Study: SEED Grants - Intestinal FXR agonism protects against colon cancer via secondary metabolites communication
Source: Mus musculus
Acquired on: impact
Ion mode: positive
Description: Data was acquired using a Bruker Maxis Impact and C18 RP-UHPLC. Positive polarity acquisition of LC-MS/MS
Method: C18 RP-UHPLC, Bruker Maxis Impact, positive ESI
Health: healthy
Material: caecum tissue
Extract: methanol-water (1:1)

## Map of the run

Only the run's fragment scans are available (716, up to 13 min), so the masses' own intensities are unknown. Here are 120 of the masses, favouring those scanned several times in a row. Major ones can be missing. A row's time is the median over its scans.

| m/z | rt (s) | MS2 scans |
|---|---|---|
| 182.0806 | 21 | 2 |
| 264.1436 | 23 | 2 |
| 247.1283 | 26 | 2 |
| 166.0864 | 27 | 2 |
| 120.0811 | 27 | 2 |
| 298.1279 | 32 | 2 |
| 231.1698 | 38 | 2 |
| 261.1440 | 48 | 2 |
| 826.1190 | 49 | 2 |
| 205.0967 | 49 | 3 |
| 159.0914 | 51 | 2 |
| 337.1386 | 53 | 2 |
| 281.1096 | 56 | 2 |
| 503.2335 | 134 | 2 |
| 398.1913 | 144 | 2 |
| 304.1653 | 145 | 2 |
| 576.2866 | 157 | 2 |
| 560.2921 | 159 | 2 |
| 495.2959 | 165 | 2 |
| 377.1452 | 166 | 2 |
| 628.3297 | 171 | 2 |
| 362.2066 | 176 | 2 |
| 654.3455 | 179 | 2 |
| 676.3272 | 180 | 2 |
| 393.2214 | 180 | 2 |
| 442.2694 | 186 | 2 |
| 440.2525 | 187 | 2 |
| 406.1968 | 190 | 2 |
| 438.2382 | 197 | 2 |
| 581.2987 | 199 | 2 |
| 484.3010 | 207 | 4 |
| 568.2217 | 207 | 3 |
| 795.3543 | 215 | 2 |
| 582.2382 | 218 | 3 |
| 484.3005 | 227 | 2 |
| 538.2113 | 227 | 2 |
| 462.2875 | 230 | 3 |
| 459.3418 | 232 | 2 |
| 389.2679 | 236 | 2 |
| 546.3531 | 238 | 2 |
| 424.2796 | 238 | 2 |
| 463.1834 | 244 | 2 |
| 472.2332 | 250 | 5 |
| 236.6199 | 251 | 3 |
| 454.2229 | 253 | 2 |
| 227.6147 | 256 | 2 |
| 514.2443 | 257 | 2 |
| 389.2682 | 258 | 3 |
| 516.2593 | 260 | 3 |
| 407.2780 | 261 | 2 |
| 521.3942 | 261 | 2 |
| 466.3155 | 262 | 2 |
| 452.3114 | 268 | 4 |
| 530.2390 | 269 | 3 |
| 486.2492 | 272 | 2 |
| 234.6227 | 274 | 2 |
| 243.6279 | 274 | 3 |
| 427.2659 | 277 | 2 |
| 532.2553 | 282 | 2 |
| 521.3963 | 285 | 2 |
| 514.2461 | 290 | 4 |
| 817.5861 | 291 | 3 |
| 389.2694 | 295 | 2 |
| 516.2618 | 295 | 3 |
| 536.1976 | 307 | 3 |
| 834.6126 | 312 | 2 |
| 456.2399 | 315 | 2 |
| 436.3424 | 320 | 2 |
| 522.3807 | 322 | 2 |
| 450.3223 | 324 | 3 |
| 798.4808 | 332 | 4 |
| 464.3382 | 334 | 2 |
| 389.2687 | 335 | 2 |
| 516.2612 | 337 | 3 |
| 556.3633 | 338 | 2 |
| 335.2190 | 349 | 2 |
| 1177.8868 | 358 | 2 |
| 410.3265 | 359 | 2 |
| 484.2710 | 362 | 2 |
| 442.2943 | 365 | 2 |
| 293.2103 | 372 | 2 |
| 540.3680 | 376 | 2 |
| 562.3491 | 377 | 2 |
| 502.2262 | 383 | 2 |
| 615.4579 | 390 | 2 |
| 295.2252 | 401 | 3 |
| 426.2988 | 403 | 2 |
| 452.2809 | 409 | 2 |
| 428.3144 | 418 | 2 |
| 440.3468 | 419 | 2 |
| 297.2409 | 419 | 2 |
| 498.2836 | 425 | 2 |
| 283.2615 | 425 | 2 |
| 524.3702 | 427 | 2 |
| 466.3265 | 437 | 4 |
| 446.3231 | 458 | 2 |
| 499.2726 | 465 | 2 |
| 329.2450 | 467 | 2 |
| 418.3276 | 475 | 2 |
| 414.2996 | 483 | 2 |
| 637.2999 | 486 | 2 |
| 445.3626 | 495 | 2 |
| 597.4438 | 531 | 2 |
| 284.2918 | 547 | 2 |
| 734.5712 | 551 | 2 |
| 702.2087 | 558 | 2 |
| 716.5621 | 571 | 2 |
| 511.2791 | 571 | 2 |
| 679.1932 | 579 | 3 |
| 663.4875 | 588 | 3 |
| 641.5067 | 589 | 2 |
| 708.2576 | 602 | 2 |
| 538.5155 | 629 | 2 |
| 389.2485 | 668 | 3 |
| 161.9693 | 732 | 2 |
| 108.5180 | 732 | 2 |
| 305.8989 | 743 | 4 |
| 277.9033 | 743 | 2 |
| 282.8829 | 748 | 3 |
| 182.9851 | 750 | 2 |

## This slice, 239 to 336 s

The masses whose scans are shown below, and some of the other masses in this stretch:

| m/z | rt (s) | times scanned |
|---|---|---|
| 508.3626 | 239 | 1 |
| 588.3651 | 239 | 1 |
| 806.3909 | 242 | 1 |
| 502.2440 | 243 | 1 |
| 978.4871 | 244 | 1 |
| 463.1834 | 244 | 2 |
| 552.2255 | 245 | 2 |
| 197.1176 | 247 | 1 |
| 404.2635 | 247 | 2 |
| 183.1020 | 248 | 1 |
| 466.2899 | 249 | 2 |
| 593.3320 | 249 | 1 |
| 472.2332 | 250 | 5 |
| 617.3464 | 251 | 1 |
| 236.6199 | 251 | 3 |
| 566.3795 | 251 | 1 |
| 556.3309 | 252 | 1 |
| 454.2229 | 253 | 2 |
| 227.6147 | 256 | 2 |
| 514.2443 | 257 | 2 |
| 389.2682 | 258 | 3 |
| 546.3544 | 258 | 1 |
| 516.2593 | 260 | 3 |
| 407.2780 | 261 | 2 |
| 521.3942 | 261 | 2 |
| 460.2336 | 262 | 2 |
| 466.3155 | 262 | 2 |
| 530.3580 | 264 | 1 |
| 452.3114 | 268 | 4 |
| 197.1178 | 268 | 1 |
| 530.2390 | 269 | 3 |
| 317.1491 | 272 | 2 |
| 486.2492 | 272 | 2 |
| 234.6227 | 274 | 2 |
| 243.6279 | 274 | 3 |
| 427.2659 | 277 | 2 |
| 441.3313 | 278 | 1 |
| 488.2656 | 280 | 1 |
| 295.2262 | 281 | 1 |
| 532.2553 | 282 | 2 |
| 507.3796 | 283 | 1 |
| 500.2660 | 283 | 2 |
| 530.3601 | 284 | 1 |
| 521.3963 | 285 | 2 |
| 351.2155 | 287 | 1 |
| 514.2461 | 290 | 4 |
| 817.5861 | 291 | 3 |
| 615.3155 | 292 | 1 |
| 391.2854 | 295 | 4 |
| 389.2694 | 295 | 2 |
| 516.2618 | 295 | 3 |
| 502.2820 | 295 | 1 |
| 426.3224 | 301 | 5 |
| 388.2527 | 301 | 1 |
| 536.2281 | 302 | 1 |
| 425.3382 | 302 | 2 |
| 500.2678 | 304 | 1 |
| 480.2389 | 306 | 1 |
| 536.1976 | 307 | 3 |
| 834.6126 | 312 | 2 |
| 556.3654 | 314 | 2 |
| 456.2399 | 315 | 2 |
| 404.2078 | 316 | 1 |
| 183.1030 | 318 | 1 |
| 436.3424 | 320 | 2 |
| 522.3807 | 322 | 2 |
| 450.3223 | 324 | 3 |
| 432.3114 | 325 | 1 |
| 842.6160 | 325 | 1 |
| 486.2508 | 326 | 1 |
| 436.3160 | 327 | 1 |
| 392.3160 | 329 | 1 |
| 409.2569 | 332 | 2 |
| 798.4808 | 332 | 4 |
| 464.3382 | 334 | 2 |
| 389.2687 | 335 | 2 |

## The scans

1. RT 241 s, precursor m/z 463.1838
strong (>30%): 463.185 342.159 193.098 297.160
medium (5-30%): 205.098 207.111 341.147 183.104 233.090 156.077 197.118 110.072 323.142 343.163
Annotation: Tentatively Diferuloyl putrescine, COc1cc(C=CC(=O)NCCCCNC(=O)C=Cc2ccc(O)c(OC)c2)ccc1O or a related isomer (C24H28N2O6, [M+Na]+). Another ion of the same compound would help confirm this. (p = 0.61).
Peak assignments: 156.077 C9H11NNa+; 197.118 C11H17O3+; 463.185 C24H28N2NaO6+ (precursor)

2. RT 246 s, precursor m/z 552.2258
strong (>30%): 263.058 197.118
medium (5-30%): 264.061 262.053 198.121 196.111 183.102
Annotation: Tentative composition C23H38NO14+. A better scan would help confirm this. (p = 0.77).
Peak assignments: 183.102 C10H15O3+; 196.111 C14H14N+; 197.118 C11H17O3+; 263.058 C6H15O11+

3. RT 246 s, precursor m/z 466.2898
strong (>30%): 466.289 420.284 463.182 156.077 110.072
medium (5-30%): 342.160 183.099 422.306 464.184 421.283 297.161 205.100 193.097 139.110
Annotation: Mass differences fit CH2O2 to 420.284.

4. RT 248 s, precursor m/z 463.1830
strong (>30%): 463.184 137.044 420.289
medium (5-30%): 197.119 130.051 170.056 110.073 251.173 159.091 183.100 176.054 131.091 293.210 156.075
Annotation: Tentatively Diferuloyl putrescine, COc1cc(C=CC(=O)NCCCCNC(=O)C=Cc2ccc(O)c(OC)c2)ccc1O or a related isomer (C24H28N2O6, [M+Na]+). Another ion of the same compound would help confirm this. (p = 0.55).
Peak assignments: 130.051 C5H8NO3+; 137.044 C4H9O5+; 170.056 C9H9NNaO+; 463.184 C24H28N2NaO6+ (precursor)

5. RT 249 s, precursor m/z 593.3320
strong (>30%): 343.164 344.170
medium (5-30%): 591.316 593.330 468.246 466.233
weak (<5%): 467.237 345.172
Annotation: Ion C33H45N4O6+, likely [M+H]+ of C33H44N4O6; structure open. (p = 0.86). Likely class: Tetrapyrroles and derivatives.
Structure candidates for C33H44N4O6 [M+H]+, most likely first: CCC1=C(C)C(=O)NC1CC1=NC(=Cc2[nH]c(CC3NC(=O)C(CC)C3C)c(C)c2CCC(=O)O)C(CCC(=O)O)=C1C (in silico) (12%); CCC=C(C)C(Cc1[nH]c(C=C2N=C(CC3NC(=O)C(C)=C3CC)C(C)=C2CCC(=O)O)c(CCC(=O)O)c1C)NC=O (4%); none of these (84%)
Peak assignments: 468.246 C26H34N3O5+ loss of C7H11NO; 593.330 C33H45N4O6+ (precursor)

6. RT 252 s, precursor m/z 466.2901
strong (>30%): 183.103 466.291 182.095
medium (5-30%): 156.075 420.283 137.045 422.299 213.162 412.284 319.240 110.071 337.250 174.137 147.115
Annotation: Mass differences fit CO2 to 422.299, CH2O2 to 420.283. Ranked ion formulas (unconfirmed): C24H40N3O6+, score 0.68. The first would be C24H39N3O6 as [M+H]+. If C24H40N3O6+: peaks explained: 422.299 C23H40N3O4+, 420.283 C23H38N3O4+, 412.284 C21H38N3O5+, 337.250 C19H33N2O3+, 319.240 C19H31N2O2+, 183.103 C10H15O3+, 182.095 C13H12N+, 156.075 C6H10N3O2+, 147.115 C11H15+, 137.045 C4H9O5+, 110.071 C5H8N3+.

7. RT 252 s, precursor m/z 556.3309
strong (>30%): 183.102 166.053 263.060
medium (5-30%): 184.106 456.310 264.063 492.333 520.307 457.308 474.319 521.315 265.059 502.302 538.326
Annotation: Tentative composition C29H50NO7S+. (p = 0.54).
Structure candidates for C29H49NO7S [M+H]+, most likely first: CC(CCC(=O)N1CCCC1CS(=O)(=O)O)C1CCC2C3C(O)CC4CC(O)CCC4(C)C3CC(O)C12C (7%); CC(CCC(=O)N1CCCC(S(=O)(=O)O)C1)C1CCC2C3C(O)CC4CC(O)CCC4(C)C3CC(O)C12C (3%); none of these (90%)
Peak assignments: 166.053 C5H12NO3S+; 183.102 C10H15O3+; 263.060 C10H15O6S+; 502.302 C29H44NO4S+ loss of 3 H2O; 520.307 C29H46NO5S+ loss of 2 H2O

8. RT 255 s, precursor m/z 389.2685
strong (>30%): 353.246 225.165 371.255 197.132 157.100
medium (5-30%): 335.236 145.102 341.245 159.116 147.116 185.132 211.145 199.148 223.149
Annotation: Ion C24H37O4+, likely [M+H-2H2O]+ of C24H40O6; structure open. (p = 0.84). Likely class: Steroids and steroid derivatives.
Structure candidates, most likely first: CC(CCC(=O)O)C1CCC2C3C(O)CC4CC(O)CCC4(C)C3CC(O)C12CO as [M+H-2H2O]+ (in silico) (12%); CC(CCC(=O)O)C1CCC2C3C(O)CC4CC(O)CCC4(CO)C3CC(O)C12C as [M+H-2H2O]+ (8%); 3beta,7alpha,12alpha-Trihydroxychol-5-en-24-oic Acid, CC(CCC(=O)O)C1CCC2C3C(O)C=C4CC(O)CCC4(C)C3CC(O)C12C as [M+H-H2O]+ (6%); CC(CCC(=O)O)C1CCC2C3C(O)C(O)C4CC(O)CCC4(C)C3CC(O)C12C as [M+H-2H2O]+ (4%); none of these (70%)
Peak assignments: 145.102 C11H13+; 147.116 C11H15+; 157.100 C12H13+; 159.116 C12H15+; 185.132 C14H17+; 197.132 C15H17+ loss of C9H20O4; 199.148 C15H19+ loss of C9H18O4; 225.165 C17H21+ loss of C7H16O4; 335.236 C24H31O+ loss of 3 H2O; 341.245 C23H33O2+ loss of CH4O2; 353.246 C24H33O2+ loss of 2 H2O; 371.255 C24H35O3+ loss of H2O

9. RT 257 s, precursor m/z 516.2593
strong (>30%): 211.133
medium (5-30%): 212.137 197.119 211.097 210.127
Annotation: Tentative composition C28H38NO8+. A better scan would help confirm this. (p = 0.72).
Peak assignments: 210.127 C15H16N+; 211.097 C11H15O4+; 211.133 C12H19O3+

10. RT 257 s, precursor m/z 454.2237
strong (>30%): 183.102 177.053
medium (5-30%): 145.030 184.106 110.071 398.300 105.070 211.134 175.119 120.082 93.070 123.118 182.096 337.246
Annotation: By mass alone: 123.118 C9H15+, 93.070 C7H9+.

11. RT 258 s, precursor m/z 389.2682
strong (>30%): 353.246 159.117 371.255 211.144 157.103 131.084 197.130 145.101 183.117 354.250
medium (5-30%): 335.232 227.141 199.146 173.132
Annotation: Ion formula C24H37O4+; adduct and structure open. (p = 0.98). Likely class: Steroids and steroid derivatives.
Peak assignments: 131.084 C10H11+; 145.101 C11H13+; 159.117 C12H15+; 173.132 C13H17+; 183.117 C14H15+; 197.130 C15H17+ loss of C9H20O4; 199.146 C15H19+ loss of C9H18O4; 227.141 C16H19O+ loss of C8H18O3; 353.246 C24H33O2+ loss of 2 H2O; 371.255 C24H35O3+ loss of H2O

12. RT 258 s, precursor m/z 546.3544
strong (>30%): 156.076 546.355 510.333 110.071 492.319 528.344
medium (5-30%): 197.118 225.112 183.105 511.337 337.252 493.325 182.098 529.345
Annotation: Tentative: His-CA (C30H47N3O6, [M+H]+), CC(CCC(=O)NC(Cc1c[nH]cn1)C(=O)O)C1CCC2C3C(O)CC4CC(O)CCC4(C)C3CC(O)C12C, or a close isomer. Alternative with the same formula: His-bMCA (CC(CCC(=O)NC(Cc1c[nH]cn1)C(=O)O)C1CCC2C3C(O)C(O)C4CC(O)CCC4(C)C3CCC12C).
Peak assignments: 110.071 C5H8N3+; 156.076 C6H10N3O2+; 337.252 C24H33O+; 492.319 C30H42N3O3+ loss of 3 H2O; 493.325 C27H45N2O6+ loss of C3H3N; 510.333 C30H44N3O4+ loss of 2 H2O; 528.344 C30H46N3O5+ loss of H2O; 546.355 C30H48N3O6+ (precursor)

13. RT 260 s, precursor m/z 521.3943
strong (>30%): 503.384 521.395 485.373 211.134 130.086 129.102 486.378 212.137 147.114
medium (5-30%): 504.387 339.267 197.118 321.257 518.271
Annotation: Level 3: C30H52N2O5 | [M+H]+ | Lys-CDCA or isomer | CC(CCC(=O)NC(CCCCN)C(=O)O)C1CCC2C3C(O)CC4CC(O)CCC4(C)C3CCC12C The isomer Lys-HDCA (CC(CCC(=O)NC(CCCCN)C(=O)O)C1CCC2C3CC(O)C4CC(O)CCC4(C)C3CCC12C) fits about as well.
Peak assignments: 129.102 C6H13N2O+; 130.086 C6H12NO2+; 147.114 C6H15N2O2+; 339.267 C19H35N2O3+ loss of C11H18O2; 485.373 C30H49N2O3+ loss of 2 H2O; 503.384 C30H51N2O4+ loss of H2O; 521.395 C30H53N2O5+ (precursor)

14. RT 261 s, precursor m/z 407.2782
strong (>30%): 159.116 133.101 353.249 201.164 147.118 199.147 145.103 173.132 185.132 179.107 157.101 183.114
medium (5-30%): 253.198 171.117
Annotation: Elutes with scan 8, and together they fit one molecule, C24H40O6, as [M+H-2H2O]+ there and [M+H-H2O]+ here. So this ion is probably C24H39O5+.
Peak assignments: 133.101 C10H13+; 145.103 C11H13+; 147.118 C11H15+; 157.101 C12H13+; 159.116 C12H15+; 171.117 C13H15+; 173.132 C13H17+; 179.107 C11H15O2+; 185.132 C14H17+; 199.147 C15H19+; 201.164 C15H21+; 353.249 C24H33O2+ loss of 3 H2O

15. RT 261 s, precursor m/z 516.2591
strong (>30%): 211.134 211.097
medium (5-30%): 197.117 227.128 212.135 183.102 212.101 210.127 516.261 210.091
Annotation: Tentative composition C28H38NO8+. A better scan would help confirm this. (p = 0.70).
Peak assignments: 183.102 C10H15O3+; 197.117 C11H17O3+; 210.091 C14H12NO+; 210.127 C15H16N+; 211.097 C11H15O4+; 211.134 C12H19O3+; 227.128 C12H19O4+; 516.261 C28H38NO8+ (precursor)

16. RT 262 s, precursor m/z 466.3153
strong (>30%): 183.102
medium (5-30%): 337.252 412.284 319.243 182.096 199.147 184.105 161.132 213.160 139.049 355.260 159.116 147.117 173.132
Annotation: Likely glycohyocholic acid, CC(CCC(=O)NCC(=O)O)C1CCC2C3C(O)C(O)C4CC(O)CCC4(C)C3CCC12C or a close isomer (C26H43NO6, [M+H]+). (p = 0.79). Likely class: Steroids and steroid derivatives.
Structure candidates for C26H43NO6 [M+H]+, most likely first: glycohyocholic acid, CC(CCC(=O)NCC(=O)O)C1CCC2C3C(O)C(O)C4CC(O)CCC4(C)C3CCC12C (18%); CC(CCC(=O)NCC(=O)O)C1CCC2C3(O)CCC4CC(O)CCC4(C)C3CC(O)C12C (4%); none of these (78%)
Peak assignments: 147.117 C11H15+; 159.116 C12H15+; 161.132 C12H17+; 173.132 C13H17+; 182.096 C13H12N+; 183.102 C10H15O3+; 199.147 C15H19+; 319.243 C24H31+; 337.252 C24H33O+; 355.260 C24H35O2+; 412.284 C26H38NO3+ loss of 3 H2O

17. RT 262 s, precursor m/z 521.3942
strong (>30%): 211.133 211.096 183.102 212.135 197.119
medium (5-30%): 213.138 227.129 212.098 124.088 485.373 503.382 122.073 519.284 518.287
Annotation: Tentatively Lys-CDCA, CC(CCC(=O)NC(CCCCN)C(=O)O)C1CCC2C3C(O)CC4CC(O)CCC4(C)C3CCC12C or a related isomer (C30H52N2O5, [M+H]+). (p = 0.58). Likely class: Steroids and steroid derivatives.
Peak assignments: 183.102 C10H15O3+; 211.096 C11H15O4+; 211.133 C12H19O3+; 227.129 C12H19O4+; 485.373 C30H49N2O3+ loss of 2 H2O; 503.382 C30H51N2O4+ loss of H2O

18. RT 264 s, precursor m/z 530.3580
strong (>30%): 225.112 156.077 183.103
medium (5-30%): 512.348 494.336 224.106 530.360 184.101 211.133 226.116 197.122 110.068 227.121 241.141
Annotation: Ion C30H48N3O5+, likely [M+H]+ of C30H47N3O5; structure open. (p = 0.92). Likely class: Steroids and steroid derivatives.
Structure candidates for C30H47N3O5 [M+H]+, most likely first: CC(CCC(=O)O)C1CCC2C3C(O)CC4CC(NC(Cc5cnc[nH]5)C(=O)O)CCC4(C)C3CCC12C (7%); His-CDCA, CC(CCC(=O)NC(Cc1cnc[nH]1)C(=O)O)C1CCC2C3C(O)CC4CC(O)CCC4(C)C3CCC12C (5%); none of these (88%)
Peak assignments: 156.077 C6H10N3O2+; 183.103 C10H15O3+; 211.133 C12H19O3+; 224.106 C15H14NO+; 225.112 C12H17O4+; 241.141 C13H21O4+; 494.336 C30H44N3O3+ loss of 2 H2O; 512.348 C30H46N3O4+ loss of H2O; 530.360 C30H48N3O5+ (precursor)

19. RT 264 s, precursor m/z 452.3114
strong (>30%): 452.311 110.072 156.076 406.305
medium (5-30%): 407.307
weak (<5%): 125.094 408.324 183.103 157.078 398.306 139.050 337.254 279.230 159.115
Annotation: Ion C24H42N3O5+, likely [M+H]+ of C24H41N3O5; structure open. (p = 0.92). Likely class: Carboxylic acids and derivatives.
Structure candidates for C24H41N3O5 [M+H]+, most likely first: O=C(O)CCCCCCCCCCCCCCCCC(=O)NC(Cc1cnc[nH]1)C(=O)O (in silico) (12%); O=C(CCCCCCCC1OC1CCCCCCCCO)NC(Cc1cnc[nH]1)C(=O)O (in silico) (4%); none of these (84%)
Peak assignments: 110.072 C5H8N3+; 139.050 C6H7N2O2+; 156.076 C6H10N3O2+; 159.115 C12H15+; 406.305 C23H40N3O3+ loss of CH2O2; 408.324 C23H42N3O3+ loss of CO2; 452.311 C24H42N3O5+ (precursor)

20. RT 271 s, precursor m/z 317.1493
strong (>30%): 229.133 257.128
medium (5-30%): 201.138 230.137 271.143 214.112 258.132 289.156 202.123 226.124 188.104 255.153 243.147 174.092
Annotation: Ion C17H21N2O4+, likely [M+H]+ of C17H20N2O4; structure open. (p = 0.96).
Peak assignments: 174.092 C11H12NO+ loss of C6H9NO3; 201.138 C13H17N2+ loss of C4H4O4; 202.123 C13H16NO+ loss of C4H5NO3; 226.124 C15H16NO+ loss of C2H5NO3; 229.133 C14H17N2O+ loss of C3H4O3; 243.147 C15H19N2O+ loss of C2H2O3; 257.128 C15H17N2O2+ loss of C2H4O2; 271.143 C16H19N2O2+ loss of CH2O2; 289.156 C16H21N2O3+ loss of CO

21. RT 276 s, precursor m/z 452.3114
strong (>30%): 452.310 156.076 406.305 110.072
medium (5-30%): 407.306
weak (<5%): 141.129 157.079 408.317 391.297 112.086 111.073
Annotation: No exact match. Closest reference: *NC(Cc1ncc[nH]1)C(=O)O with * = one 18:2 acyl chain ([M+H]+ 418.3064), shifted by +34.0055 (+H2O2). Ion C24H42N3O5+, neutral C24H41N3O5. Treat the relationship as a lead only.
Peak assignments: 110.072 C5H8N3+; 112.086 C5H10N3+; 156.076 C6H10N3O2+; 406.305 C23H40N3O3+ loss of CH2O2; 452.310 C24H42N3O5+ (precursor)

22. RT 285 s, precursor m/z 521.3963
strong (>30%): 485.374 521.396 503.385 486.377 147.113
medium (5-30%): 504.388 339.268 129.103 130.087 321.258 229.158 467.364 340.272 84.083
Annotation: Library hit: Lys-DCA; C30H52N2O5; [M+H]+; CC(CCC(=O)NC(CCCCN)C(=O)O)C1CCC2C3CCC4CC(O)CCC4(C)C3CC(O)C12C. The isomer Lys-CDCA (CC(CCC(=O)NC(CCCCN)C(=O)O)C1CCC2C3C(O)CC4CC(O)CCC4(C)C3CCC12C) fits about as well.
Peak assignments: 129.103 C6H13N2O+; 130.087 C6H12NO2+; 147.113 C6H15N2O2+; 229.158 C16H21O+; 467.364 C30H47N2O2+ loss of 3 H2O; 485.374 C30H49N2O3+ loss of 2 H2O; 503.385 C30H51N2O4+ loss of H2O; 521.396 C30H53N2O5+ (precursor)

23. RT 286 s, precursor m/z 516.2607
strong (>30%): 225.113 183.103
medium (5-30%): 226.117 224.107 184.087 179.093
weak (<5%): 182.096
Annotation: Ranked ion formulas (unconfirmed): C29H39KN3O3+, score 0.70. The first would be C29H39N3O3 as [M+K]+. If C29H39KN3O3+: fragment formulas: 184.087 C11H10N3+, 183.103 C10H15O3+, 182.096 C13H12N+, 179.093 C8H16KN2+.

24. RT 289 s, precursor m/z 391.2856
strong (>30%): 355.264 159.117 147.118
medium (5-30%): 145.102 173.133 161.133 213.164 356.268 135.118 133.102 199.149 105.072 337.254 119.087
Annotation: Ion C24H39O4+, likely [M+H]+ of C24H38O4; structure open. (p = 0.81). Likely class: Steroids and steroid derivatives.
Structure candidates, most likely first: CC(CCC(=O)O)C1CCC2C3CC(=O)C4CC(O)CCC4(C)C3CCC12C as [M+H]+ (16%); 3beta,7beta-Dihydroxychol-5-en-24-oic Acid, CC(CCC(=O)O)C1CCC2C3C(O)C=C4CC(O)CCC4(C)C3CCC12C as [M+H]+ (6%); Muricholic acid, CC(CCC(=O)O)C1CCC2C3C(O)C(O)C4CC(O)CCC4(C)C3CCC12C as [M+H-H2O]+ (4%); 12alpha-hydroxy-3-oxo-5beta-cholan-24-oate, CC(CCC(=O)O)C1CCC2C3CCC4CC(=O)CCC4(C)C3CC(O)C12C as [M+H]+ (4%); none of these (70%)
Peak assignments: 119.087 C9H11+; 133.102 C10H13+; 135.118 C10H15+; 145.102 C11H13+; 147.118 C11H15+; 159.117 C12H15+; 161.133 C12H17+; 173.133 C13H17+; 199.149 C15H19+ loss of C9H20O4; 213.164 C16H21+ loss of C8H18O4; 337.254 C24H33O+ loss of 3 H2O; 355.264 C24H35O2+ loss of 2 H2O

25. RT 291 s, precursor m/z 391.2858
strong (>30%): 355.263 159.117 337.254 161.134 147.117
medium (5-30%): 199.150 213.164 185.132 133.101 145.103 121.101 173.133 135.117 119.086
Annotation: Ion C24H39O4+, likely [M+H]+ of C24H38O4; structure open. (p = 0.79). Likely class: Steroids and steroid derivatives.
Structure candidates, most likely first: CC(CCC(=O)O)C1CCC2C3CC(=O)C4CC(O)CCC4(C)C3CCC12C as [M+H]+ (16%); 3beta,7beta-Dihydroxychol-5-en-24-oic Acid, CC(CCC(=O)O)C1CCC2C3C(O)C=C4CC(O)CCC4(C)C3CCC12C as [M+H]+ (6%); Muricholic acid, CC(CCC(=O)O)C1CCC2C3C(O)C(O)C4CC(O)CCC4(C)C3CCC12C as [M+H-H2O]+ (4%); 12alpha-hydroxy-3-oxo-5beta-cholan-24-oate, CC(CCC(=O)O)C1CCC2C3CCC4CC(=O)CCC4(C)C3CC(O)C12C as [M+H]+ (4%); none of these (70%)
Peak assignments: 119.086 C9H11+; 121.101 C9H13+; 133.101 C10H13+; 135.117 C10H15+; 147.117 C11H15+; 159.117 C12H15+; 161.134 C12H17+; 173.133 C13H17+; 185.132 C14H17+; 199.150 C15H19+ loss of C9H20O4; 213.164 C16H21+ loss of C8H18O4; 337.254 C24H33O+ loss of 3 H2O; 355.263 C24H35O2+ loss of 2 H2O

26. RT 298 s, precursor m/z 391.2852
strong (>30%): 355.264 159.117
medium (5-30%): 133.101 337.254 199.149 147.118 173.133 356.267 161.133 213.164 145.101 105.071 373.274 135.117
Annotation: Ion formula C24H39O4+; adduct and structure open. (p = 1.00). Likely class: Steroids and steroid derivatives.
Peak assignments: 105.071 C8H9+; 133.101 C10H13+; 135.117 C10H15+; 145.101 C11H13+; 147.118 C11H15+; 159.117 C12H15+; 161.133 C12H17+; 173.133 C13H17+; 199.149 C15H19+ loss of C9H20O4; 213.164 C16H21+ loss of C8H18O4; 337.254 C24H33O+ loss of 3 H2O; 355.264 C24H35O2+ loss of 2 H2O; 373.274 C24H37O3+ loss of H2O

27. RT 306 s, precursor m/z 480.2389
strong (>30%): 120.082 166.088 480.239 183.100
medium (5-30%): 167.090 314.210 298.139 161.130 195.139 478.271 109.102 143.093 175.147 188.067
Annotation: By mass alone: 109.102 C8H13+. Ranked ion formulas (unconfirmed): C28H34NO6+, score 0.20.

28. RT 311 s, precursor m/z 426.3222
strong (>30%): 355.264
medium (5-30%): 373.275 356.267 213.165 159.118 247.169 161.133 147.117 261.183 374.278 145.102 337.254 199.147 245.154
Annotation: Tentative: cholic acid (C24H40O5, [M+NH4]+), C(=O)(O)CCC(C)C1CCC2C3C(O)CC4CC(O)CCC4(C)C3CC(O)C12C, or a close isomer. Class: Lipids and lipid-like molecules > Steroids and steroid derivatives.
Peak assignments: 145.102 C11H13+; 147.117 C11H15+; 159.118 C12H15+; 161.133 C12H17+; 199.147 C15H19+; 213.165 C16H21+; 337.254 C24H33O+; 355.264 C24H35O2+; 373.275 C24H37O3+ loss of 2 H2O + NH3

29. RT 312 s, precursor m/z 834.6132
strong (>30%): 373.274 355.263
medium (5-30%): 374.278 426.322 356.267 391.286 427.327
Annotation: Ion formula C48H84NO10+; adduct and structure open. (p = 0.97). Likely class: Steroids and steroid derivatives.
Peak assignments: 355.263 C24H35O2+; 373.274 C24H37O3+; 391.286 C24H39O4+; 426.322 C24H44NO5+

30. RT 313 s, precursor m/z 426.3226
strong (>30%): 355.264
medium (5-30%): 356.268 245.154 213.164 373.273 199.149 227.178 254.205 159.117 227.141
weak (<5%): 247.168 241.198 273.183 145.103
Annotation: [M+NH4]+ of C24H40O5. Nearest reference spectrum cholic acid, CC(CCC(=O)O)C1CCC2C3C(O)CC4CC(O)CCC4(C)C3CC(O)C12C; the fit is partial, so an isomer is as likely. (Steroids and steroid derivatives).
Peak assignments: 159.117 C12H15+; 199.149 C15H19+; 213.164 C16H21+; 227.141 C16H19O+; 227.178 C17H23+; 355.264 C24H35O2+; 373.273 C24H37O3+ loss of 2 H2O + NH3

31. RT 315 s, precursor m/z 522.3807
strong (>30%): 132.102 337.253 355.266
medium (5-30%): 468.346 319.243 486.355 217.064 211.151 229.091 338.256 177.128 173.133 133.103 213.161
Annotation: Ion C30H52NO6+, likely [M+H]+ of C30H51NO6; structure open. (p = 0.97). Likely class: Steroids and steroid derivatives.
Structure candidates for C30H51NO6 [M+H]+, most likely first: CC(C)CC(NC(=O)CCC(C)C1CCC2C3C(O)C(O)C4CC(O)CCC4(C)C3CCC12C)C(=O)O (in silico) (21%); none of these (79%)
Peak assignments: 132.102 C6H14NO2+; 173.133 C13H17+; 177.128 C12H17O+; 213.161 C16H21+; 217.064 C16H9O+; 468.346 C30H46NO3+ loss of 3 H2O; 486.355 C30H48NO4+ loss of 2 H2O

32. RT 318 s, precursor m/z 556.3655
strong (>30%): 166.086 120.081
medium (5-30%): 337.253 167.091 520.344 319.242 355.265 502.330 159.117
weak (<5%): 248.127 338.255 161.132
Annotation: [M+H]+ of C33H49NO6: Phe-CA, CC(CCC(=O)NC(Cc1ccccc1)C(=O)O)C1CCC2C3C(O)CC4CC(O)CCC4(C)C3CC(O)C12C, or an isomer much like it. (p = 0.92). Likely class: Steroids and steroid derivatives.
Peak assignments: 120.081 C8H10N+; 159.117 C12H15+; 161.132 C12H17+; 166.086 C9H12NO2+; 248.127 C14H18NO3+; 319.242 C24H31+; 337.253 C24H33O+; 355.265 C24H35O2+; 502.330 C33H44NO3+ loss of 3 H2O; 520.344 C33H46NO4+ loss of 2 H2O

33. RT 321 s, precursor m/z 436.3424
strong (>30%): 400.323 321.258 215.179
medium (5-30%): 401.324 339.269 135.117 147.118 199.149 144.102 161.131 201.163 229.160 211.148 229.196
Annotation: Ion C26H46NO4+, likely [M+H]+ of C26H45NO4; structure open. (p = 0.97). Likely class: Steroids and steroid derivatives.
Structure candidates for C26H45NO4 [M+H]+, most likely first: CC(CCC(=O)OCCN)C1CCC2C3CCC4CC(O)CCC4(C)C3CC(O)C12C (in silico) (21%); none of these (79%)
Peak assignments: 135.117 C10H15+; 144.102 C7H14NO2+; 147.118 C11H15+; 161.131 C12H17+; 199.149 C15H19+; 201.163 C15H21+; 211.148 C16H19+; 215.179 C16H23+; 229.160 C16H21O+; 229.196 C17H25+; 321.258 C24H33+; 339.269 C24H35O+; 400.323 C26H42NO2+ loss of 2 H2O

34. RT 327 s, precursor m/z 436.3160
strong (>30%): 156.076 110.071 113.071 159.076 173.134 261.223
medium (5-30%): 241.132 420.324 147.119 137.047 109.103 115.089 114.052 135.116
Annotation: Ion C24H42N3O4+, likely [M+H]+ of C24H41N3O4; structure open. (p = 0.90). Likely class: Carboxylic acids and derivatives.
Peak assignments: 109.103 C8H13+; 110.071 C5H8N3+; 113.071 C5H9N2O+; 135.116 C10H15+; 156.076 C6H10N3O2+; 159.076 C6H11N2O3+; 173.134 C13H17+; 261.223 C18H29O+ loss of C6H13N3O3

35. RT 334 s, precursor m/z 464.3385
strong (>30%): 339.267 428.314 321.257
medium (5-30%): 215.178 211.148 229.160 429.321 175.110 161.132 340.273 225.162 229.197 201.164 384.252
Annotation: C27H45NO5, [M+H]+: Ala-DCA or an isomer (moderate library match). CC(NC(=O)CCC(C)C1CCC2C3CCC4CC(O)CCC4(C)C3CC(O)C12C)C(=O)O Ambiguous: CC(CCC(=O)N(C)CC(=O)O)C1CCC2C3CCC4CC(O)CCC4(C)C3CC(O)C12C fits too.
Peak assignments: 161.132 C12H17+; 201.164 C15H21+; 211.148 C16H19+; 215.178 C16H23+; 225.162 C17H21+; 229.160 C16H21O+; 229.197 C17H25+; 321.257 C24H33+; 339.267 C24H35O+; 428.314 C27H42NO3+ loss of 2 H2O

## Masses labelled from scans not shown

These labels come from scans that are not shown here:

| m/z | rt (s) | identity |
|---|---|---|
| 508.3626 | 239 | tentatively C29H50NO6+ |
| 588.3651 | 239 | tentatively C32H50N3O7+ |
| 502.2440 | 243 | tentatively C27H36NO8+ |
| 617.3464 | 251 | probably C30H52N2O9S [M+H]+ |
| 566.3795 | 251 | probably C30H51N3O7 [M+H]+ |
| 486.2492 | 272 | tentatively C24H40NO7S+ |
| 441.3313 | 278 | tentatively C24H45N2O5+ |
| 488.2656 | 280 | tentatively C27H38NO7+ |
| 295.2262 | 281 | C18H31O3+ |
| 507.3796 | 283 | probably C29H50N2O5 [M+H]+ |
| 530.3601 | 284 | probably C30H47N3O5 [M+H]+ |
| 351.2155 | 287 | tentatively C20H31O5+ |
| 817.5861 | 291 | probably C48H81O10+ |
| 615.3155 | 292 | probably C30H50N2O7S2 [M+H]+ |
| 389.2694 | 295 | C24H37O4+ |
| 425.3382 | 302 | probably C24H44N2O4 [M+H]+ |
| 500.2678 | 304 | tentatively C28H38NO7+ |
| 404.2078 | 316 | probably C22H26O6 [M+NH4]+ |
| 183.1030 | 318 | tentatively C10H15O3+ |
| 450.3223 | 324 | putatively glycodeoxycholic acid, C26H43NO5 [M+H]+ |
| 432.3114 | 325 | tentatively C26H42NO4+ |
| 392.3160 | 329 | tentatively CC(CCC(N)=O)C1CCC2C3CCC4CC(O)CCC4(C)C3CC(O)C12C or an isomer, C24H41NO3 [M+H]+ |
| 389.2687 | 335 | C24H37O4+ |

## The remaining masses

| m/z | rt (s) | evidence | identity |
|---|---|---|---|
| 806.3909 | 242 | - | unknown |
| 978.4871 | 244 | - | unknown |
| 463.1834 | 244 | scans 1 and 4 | tentatively Diferuloyl putrescine or an isomer, C24H28N2O6 [M+Na]+ |
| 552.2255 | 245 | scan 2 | tentatively C23H38NO14+ |
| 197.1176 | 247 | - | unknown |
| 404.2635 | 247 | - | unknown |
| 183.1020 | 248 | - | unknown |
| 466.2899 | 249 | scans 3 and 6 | unknown |
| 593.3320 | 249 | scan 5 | probably C33H44N4O6 [M+H]+ |
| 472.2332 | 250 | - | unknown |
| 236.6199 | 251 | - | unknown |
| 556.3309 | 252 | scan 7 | tentatively C29H50NO7S+ |
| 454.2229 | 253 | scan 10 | unknown |
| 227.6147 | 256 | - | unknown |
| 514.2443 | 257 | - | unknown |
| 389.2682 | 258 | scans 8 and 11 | probably C24H40O6 [M+H-2H2O]+ |
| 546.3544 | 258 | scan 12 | tentatively His-CA or an isomer, C30H47N3O6 [M+H]+ |
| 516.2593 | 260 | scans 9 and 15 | tentatively C28H38NO8+ |
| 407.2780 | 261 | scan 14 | C24H39O5+ |
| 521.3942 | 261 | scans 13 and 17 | tentatively Lys-CDCA or an isomer, C30H52N2O5 [M+H]+ |
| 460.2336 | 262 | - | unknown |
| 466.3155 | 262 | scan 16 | likely glycohyocholic acid or an isomer, C26H43NO6 [M+H]+ |
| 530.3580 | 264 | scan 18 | probably C30H47N3O5 [M+H]+ |
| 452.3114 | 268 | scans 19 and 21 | probably C24H41N3O5 [M+H]+ |
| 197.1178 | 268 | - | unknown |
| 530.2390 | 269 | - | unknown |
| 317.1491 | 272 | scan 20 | probably C17H20N2O4 [M+H]+ |
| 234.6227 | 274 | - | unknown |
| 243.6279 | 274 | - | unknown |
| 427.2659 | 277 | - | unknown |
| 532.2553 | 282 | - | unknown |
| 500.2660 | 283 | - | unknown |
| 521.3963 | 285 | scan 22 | putatively Lys-DCA or an isomer, C30H52N2O5 [M+H]+ |
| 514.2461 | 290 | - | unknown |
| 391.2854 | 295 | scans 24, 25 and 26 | probably C24H38O4 [M+H]+ |
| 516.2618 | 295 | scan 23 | unknown |
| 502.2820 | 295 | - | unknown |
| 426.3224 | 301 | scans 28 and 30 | tentatively cholic acid or an isomer, C24H40O5 [M+NH4]+ |
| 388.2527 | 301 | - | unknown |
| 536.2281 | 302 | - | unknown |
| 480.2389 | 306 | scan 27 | unknown |
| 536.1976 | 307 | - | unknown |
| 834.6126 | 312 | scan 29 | C48H84NO10+ |
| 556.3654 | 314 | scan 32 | Phe-CA or an isomer, C33H49NO6 [M+H]+ |
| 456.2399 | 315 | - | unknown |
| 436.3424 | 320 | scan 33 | probably C26H45NO4 [M+H]+ |
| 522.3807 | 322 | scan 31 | probably C30H51NO6 [M+H]+ |
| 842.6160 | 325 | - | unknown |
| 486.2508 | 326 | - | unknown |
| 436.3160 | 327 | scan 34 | probably C24H41N3O4 [M+H]+ |
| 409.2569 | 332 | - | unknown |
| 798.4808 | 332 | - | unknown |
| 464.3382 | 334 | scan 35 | tentatively Ala-DCA or an isomer, C27H45NO5 [M+H]+ |